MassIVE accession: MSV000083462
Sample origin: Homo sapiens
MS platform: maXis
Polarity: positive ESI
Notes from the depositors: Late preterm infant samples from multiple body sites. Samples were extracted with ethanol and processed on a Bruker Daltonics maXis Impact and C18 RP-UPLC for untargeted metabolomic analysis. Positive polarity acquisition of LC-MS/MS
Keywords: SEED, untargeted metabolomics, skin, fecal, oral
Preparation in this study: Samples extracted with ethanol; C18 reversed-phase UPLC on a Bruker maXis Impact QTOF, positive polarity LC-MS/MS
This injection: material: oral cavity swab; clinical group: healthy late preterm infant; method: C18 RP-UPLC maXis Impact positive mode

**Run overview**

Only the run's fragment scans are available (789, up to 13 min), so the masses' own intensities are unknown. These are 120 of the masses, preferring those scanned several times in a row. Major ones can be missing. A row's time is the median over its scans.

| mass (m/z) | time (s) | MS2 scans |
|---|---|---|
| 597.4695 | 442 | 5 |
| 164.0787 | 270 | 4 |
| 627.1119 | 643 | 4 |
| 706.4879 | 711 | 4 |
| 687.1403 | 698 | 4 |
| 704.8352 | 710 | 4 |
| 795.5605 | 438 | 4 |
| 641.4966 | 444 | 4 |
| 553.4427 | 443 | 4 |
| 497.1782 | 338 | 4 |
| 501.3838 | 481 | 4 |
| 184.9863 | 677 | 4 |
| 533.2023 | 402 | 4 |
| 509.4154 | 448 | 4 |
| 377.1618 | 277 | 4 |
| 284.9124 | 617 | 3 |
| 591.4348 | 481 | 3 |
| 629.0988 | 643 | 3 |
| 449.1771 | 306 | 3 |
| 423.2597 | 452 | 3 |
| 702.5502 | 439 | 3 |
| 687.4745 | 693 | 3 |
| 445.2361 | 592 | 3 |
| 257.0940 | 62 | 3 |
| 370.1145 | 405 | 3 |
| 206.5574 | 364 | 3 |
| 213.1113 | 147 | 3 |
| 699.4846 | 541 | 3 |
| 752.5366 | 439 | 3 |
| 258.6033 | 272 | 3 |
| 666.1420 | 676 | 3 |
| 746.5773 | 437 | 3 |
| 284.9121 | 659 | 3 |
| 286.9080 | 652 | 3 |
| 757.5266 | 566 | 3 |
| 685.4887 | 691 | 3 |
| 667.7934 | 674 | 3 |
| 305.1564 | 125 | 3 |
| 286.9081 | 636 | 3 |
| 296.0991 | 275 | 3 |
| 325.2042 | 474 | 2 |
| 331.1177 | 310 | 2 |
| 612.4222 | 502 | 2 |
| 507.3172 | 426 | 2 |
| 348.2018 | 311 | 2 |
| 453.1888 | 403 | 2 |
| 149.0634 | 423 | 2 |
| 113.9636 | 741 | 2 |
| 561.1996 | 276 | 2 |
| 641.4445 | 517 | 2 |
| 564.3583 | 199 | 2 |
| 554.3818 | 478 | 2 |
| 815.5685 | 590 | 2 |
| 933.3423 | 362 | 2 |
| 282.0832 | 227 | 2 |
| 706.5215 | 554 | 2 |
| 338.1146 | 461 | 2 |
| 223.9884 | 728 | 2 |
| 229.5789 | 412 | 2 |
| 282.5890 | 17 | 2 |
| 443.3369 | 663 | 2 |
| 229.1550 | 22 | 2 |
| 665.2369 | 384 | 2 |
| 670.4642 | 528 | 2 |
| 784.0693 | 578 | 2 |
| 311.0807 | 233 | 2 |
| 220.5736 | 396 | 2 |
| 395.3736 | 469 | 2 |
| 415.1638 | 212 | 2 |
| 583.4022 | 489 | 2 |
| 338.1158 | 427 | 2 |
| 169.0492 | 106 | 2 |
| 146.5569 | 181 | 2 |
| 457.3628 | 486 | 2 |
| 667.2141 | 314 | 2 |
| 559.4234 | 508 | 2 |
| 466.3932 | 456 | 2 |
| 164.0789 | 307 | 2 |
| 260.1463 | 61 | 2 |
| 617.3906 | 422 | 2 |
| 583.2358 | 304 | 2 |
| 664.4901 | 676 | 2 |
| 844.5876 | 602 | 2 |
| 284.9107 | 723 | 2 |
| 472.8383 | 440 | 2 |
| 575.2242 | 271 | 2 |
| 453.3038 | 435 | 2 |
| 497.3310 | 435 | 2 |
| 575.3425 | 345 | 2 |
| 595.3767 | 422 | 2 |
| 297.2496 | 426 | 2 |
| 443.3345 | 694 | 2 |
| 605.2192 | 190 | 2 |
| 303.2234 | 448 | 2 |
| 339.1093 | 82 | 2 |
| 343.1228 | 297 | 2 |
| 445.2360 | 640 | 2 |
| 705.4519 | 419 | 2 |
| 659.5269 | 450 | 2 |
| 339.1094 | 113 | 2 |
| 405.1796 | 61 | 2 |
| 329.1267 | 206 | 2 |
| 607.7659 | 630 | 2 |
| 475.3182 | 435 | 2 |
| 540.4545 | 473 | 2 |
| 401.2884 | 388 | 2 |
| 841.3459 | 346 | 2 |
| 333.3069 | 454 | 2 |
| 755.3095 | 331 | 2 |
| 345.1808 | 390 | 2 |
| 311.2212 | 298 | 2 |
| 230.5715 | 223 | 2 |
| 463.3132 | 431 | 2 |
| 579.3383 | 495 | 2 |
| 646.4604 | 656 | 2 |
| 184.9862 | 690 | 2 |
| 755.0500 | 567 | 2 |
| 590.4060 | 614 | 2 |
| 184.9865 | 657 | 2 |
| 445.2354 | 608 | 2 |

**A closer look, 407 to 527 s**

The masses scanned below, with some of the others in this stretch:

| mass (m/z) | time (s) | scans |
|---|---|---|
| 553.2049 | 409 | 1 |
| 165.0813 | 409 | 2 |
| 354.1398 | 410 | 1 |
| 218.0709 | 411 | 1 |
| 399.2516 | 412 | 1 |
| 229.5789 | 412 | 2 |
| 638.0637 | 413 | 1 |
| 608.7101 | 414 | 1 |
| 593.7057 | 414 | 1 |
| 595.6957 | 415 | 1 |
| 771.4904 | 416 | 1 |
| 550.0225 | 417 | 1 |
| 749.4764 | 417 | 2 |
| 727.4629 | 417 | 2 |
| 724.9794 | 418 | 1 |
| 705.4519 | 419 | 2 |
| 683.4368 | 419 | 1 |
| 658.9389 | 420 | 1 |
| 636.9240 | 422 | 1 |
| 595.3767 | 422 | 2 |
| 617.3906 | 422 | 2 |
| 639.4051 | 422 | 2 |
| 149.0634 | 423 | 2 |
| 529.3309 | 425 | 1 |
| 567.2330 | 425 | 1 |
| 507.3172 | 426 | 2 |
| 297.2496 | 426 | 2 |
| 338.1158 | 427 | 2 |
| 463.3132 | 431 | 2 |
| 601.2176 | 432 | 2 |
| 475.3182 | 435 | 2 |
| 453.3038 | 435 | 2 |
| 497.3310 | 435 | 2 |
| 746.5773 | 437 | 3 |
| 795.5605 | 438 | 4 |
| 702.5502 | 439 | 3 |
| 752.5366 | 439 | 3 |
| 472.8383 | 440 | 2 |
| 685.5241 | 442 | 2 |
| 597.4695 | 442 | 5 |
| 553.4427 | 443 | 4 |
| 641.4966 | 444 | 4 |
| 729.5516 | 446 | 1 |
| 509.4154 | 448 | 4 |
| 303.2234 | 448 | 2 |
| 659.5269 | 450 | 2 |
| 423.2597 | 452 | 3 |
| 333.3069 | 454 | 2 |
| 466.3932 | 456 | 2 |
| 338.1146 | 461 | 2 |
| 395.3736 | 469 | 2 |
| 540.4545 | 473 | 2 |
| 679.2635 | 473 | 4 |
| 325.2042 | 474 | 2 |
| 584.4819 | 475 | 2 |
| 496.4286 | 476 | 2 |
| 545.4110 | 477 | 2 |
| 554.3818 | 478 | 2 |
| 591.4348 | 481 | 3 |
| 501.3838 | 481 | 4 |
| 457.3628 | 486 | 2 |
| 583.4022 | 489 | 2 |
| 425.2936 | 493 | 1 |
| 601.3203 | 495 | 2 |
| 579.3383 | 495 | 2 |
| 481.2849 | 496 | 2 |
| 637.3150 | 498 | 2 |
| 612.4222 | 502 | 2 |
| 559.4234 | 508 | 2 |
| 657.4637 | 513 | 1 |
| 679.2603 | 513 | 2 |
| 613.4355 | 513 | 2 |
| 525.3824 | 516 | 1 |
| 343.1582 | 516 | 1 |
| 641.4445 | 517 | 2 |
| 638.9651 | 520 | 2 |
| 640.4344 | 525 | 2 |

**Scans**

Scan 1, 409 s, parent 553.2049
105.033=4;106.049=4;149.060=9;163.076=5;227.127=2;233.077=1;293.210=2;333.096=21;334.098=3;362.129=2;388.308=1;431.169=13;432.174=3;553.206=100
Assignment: Ion C28H34NaO10+, likely [M+Na]+ of C28H34O10; structure open.
Possible structures for C28H34O10 [M+Na]+ (probability):
  bis[2-(2-benzoyloxyethoxy)ethyl] hexanedioate, O=C(CCCCC(=O)OCCOCCOC(=O)c1ccccc1)OCCOCCOC(=O)c1ccccc1 0.07
  O=C(CCC(=O)OCCOCCOC(=O)c1ccccc1)OCCCOCCCOC(=O)c1ccccc1 (in silico) 0.04
  not listed 0.89
Peaks:
  553.206: C28H34NaO10+ precursor
  233.077: C11H14NaO4+
  163.076: C10H11O2+
  149.060: C9H9O2+
  105.033: C7H5O+

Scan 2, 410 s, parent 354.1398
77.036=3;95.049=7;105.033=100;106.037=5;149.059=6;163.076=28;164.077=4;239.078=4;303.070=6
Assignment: Unknown.

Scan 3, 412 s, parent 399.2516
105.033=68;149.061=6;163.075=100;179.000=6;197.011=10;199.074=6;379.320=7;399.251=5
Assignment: [M+H]+ of C18H39O7P; best candidate, uncertain: Tri(butoxyethyl)phosphate, CCCCOCCOP(=O)(OCCOCCCC)OCCOCCCC. A better scan would help confirm this.
Possible structures for C18H39O7P [M+H]+ (probability):
  Tri(butoxyethyl)phosphate, CCCCOCCOP(=O)(OCCOCCCC)OCCOCCCC 0.73
  tris[1-(2-methylpropoxy)ethyl] phosphate, CC(C)COC(C)OP(=O)(OC(C)OCC(C)C)OC(C)OCC(C)C 0.03
  tris[2-(2-methylpropoxy)ethyl] phosphate, CC(C)COCCOP(=O)(OCCOCC(C)C)OCCOCC(C)C 0.03
  not listed 0.21
Peaks:
  399.251: C18H40O7P+ precursor
  163.075: C10H11O2+
  149.061: C9H9O2+
  105.033: C7H5O+

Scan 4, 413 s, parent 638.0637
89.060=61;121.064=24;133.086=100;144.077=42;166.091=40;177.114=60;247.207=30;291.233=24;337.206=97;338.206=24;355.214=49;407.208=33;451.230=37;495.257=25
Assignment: By mass alone: 89.060 C4H9O2+.

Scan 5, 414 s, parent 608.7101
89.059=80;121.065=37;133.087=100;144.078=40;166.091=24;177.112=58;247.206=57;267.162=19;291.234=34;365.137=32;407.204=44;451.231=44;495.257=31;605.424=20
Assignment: By mass alone: 89.059 C4H9O2+.

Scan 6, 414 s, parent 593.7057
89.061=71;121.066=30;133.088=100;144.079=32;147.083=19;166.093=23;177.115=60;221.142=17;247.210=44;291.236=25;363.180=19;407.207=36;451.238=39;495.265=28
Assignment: By mass alone: 89.061 C4H9O2+.

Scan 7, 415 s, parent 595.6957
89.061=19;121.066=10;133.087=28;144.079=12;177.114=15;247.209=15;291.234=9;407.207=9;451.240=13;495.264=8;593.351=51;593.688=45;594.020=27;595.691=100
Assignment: By mass alone: 89.061 C4H9O2+.

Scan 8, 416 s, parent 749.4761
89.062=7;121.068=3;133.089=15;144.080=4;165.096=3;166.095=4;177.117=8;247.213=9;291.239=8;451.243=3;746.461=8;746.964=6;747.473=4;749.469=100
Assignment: Unknown.

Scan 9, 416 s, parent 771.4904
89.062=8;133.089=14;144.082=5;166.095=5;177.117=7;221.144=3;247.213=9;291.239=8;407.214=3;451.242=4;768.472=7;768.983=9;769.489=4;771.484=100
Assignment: By mass alone: 89.062 C4H9O2+.

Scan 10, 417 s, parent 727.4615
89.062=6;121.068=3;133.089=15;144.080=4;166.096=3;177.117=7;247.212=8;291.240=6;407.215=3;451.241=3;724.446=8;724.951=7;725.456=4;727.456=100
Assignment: By mass alone: 89.062 C4H9O2+.

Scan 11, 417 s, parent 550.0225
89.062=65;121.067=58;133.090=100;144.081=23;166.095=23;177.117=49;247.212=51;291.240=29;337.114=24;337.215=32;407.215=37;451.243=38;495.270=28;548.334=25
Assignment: No annotation.

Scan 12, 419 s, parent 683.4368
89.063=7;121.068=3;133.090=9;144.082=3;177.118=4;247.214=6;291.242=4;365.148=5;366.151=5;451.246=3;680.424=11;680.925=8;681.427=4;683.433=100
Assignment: Tentative composition C35H64NaO11+. A better scan would help confirm this.

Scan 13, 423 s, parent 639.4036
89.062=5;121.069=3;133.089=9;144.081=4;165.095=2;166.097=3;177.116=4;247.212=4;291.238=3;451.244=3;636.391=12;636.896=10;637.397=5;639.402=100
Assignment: Tentative composition C33H60NaO10+. A better scan would help confirm this.

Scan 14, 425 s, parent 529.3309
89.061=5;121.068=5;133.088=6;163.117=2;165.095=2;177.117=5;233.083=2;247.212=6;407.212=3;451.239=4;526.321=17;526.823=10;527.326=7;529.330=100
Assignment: By mass alone: 89.061 C4H9O2+.

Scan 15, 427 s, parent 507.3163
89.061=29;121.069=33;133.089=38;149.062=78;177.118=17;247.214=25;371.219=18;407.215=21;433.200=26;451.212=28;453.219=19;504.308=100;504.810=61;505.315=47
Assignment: By mass alone: 89.061 C4H9O2+.

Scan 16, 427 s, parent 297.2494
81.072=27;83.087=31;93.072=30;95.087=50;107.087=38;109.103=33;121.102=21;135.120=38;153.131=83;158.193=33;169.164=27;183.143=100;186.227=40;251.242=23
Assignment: Neutral losses: CH2O2 to 251.242. By mass alone: 95.087 C7H11+, 83.087 C6H11+, 81.072 C6H9+.

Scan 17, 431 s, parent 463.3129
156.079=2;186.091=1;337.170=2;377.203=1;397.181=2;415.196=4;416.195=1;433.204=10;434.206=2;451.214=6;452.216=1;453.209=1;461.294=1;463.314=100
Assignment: Tentative composition C24H44N2NaO5+. This ion alone may not settle the call.

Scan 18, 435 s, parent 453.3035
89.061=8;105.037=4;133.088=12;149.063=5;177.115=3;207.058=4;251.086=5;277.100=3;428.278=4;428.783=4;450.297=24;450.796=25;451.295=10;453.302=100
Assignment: Tentative composition C22H45O9+. The call may need more than this one scan.

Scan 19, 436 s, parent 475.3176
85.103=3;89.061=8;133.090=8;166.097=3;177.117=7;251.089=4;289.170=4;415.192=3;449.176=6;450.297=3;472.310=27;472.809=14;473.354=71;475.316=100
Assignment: Tentative composition C27H43N2O5+. The call may need more than this one scan.

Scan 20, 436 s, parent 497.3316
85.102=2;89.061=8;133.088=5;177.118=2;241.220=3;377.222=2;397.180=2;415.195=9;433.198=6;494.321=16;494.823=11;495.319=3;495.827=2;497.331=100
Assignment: By mass alone: 89.061 C4H9O2+, 85.102 C6H13+.

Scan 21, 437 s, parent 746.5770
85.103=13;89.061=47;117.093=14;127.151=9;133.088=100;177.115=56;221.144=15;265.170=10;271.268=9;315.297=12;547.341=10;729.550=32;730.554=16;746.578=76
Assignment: Neutral losses: NH3 to 729.550. By mass alone: 89.061 C4H9O2+, 85.103 C6H13+.

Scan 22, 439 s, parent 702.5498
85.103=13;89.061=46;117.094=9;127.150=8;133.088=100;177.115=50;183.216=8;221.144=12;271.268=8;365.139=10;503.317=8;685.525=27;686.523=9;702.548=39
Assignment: Neutral losses: NH3 to 685.525. By mass alone: 127.150 C9H19+, 89.061 C4H9O2+, 85.103 C6H13+.

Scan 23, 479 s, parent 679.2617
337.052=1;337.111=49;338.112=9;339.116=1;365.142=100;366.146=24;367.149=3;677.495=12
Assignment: Ranked ion formulas (unconfirmed): C33H43O15+ 0.28.

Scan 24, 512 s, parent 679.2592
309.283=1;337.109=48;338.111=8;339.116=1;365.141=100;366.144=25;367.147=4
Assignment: Ranked ion formulas (unconfirmed): C33H43O15+ 0.47; C31H44NaO15+ 0.12.

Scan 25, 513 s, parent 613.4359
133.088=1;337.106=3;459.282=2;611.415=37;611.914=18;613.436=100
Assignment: The ion is C32H62NaO9+. This ion alone may not settle the call.

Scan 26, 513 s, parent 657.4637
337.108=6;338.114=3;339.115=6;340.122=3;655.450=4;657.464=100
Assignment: Tentative composition C34H66NaO10+. This ion alone may not settle the call.

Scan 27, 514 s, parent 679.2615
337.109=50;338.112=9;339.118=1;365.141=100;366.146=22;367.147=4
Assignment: Ranked ion formulas (unconfirmed): C33H43O15+ 0.43.

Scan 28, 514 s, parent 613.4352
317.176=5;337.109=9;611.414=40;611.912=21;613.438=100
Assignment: Tentative composition C32H62NaO9+. This ion alone may not settle the call.

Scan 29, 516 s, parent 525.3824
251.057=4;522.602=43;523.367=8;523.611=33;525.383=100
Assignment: Tentative composition C28H54NaO7+. A better scan would help confirm this.

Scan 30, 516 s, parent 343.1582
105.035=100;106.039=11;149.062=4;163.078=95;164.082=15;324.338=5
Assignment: Tentative composition C20H23O5+. This ion alone may not settle the call.

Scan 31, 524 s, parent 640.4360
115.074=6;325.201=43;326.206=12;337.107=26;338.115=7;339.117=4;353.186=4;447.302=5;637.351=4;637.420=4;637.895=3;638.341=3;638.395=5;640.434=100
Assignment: Ranked ion formulas (unconfirmed): C35H63NO7P+ 0.35.

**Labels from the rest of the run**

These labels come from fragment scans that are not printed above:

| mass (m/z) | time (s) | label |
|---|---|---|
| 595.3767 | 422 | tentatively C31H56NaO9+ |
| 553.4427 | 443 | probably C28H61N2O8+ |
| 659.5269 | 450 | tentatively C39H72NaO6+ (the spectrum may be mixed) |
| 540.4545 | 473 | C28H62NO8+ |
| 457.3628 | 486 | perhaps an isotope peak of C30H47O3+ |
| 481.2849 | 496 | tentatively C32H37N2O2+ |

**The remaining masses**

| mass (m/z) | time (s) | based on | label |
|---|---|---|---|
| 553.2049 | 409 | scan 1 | probably C28H34O10 [M+Na]+ |
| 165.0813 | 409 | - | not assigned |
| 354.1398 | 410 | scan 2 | not assigned |
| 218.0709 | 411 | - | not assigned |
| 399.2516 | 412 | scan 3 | tentatively Tri(butoxyethyl)phosphate, C18H39O7P [M+H]+, usually a lab contaminant |
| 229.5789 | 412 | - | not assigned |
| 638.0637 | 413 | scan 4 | not assigned |
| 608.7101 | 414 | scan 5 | not assigned |
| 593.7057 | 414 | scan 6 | not assigned |
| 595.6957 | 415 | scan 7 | not assigned |
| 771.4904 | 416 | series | probably an ethoxylated polymer, in a series with steps of C2H4O |
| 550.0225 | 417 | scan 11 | not assigned |
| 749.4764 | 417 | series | probably an ethoxylated polymer, in a series with steps of C2H4O |
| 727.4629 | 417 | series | probably an ethoxylated polymer, in a series with steps of C2H4O |
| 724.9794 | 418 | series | probably an ethoxylated polymer, in a series with steps of C2H4O |
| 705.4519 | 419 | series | probably an ethoxylated polymer, in a series with steps of C2H4O |
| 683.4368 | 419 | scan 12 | tentatively C35H64NaO11+, in a PEG-type series, so probably a contaminant |
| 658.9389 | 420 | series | probably an ethoxylated polymer, in a series with steps of C2H4O |
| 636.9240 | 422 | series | probably an ethoxylated polymer, in a series with steps of C2H4O |
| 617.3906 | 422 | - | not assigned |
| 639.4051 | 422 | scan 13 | tentatively C33H60NaO10+ |
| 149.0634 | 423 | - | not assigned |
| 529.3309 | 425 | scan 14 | not assigned |
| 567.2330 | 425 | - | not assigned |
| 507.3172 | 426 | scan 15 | not assigned |
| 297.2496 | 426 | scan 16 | not assigned |
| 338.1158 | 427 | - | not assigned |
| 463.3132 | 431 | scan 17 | tentatively C24H44N2NaO5+ |
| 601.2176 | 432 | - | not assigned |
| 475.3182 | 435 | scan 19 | tentatively C27H43N2O5+ |
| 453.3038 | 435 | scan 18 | tentatively C22H45O9+ |
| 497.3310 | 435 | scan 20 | not assigned |
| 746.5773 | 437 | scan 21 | not assigned |
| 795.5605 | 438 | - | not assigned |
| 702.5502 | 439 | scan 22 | not assigned |
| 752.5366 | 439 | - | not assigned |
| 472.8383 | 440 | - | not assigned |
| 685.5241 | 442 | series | probably an ethoxylated polymer, in a series with steps of C2H4O |
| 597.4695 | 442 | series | probably an ethoxylated polymer, in a series with steps of C2H4O |
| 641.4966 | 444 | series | probably an ethoxylated polymer, in a series with steps of C2H4O |
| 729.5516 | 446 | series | probably an ethoxylated polymer, in a series with steps of C2H4O |
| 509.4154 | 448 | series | probably an ethoxylated polymer, in a series with steps of C2H4O |
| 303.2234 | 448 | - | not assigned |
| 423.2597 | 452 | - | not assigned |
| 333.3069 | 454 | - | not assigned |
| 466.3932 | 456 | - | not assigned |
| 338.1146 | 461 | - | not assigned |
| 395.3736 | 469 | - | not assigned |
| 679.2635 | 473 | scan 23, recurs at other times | not assigned (perhaps background, or a peak's tail) |
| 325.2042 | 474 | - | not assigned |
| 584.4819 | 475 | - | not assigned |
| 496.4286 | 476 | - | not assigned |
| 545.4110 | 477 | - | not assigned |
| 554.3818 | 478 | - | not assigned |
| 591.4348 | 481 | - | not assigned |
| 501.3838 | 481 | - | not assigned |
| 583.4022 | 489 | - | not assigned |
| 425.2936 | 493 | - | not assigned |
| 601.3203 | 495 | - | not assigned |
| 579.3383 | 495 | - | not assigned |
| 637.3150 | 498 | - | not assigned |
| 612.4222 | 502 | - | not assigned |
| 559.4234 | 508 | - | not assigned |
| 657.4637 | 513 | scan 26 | tentatively C34H66NaO10+ |
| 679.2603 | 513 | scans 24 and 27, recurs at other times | not assigned (perhaps background, or a peak's tail) |
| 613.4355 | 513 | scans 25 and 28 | probably C32H62NaO9+ |
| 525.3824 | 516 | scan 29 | tentatively C28H54NaO7+ |
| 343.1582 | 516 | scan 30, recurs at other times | tentatively C20H23O5+ (perhaps background, or a peak's tail) |
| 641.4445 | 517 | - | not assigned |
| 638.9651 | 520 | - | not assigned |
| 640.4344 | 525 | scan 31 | not assigned |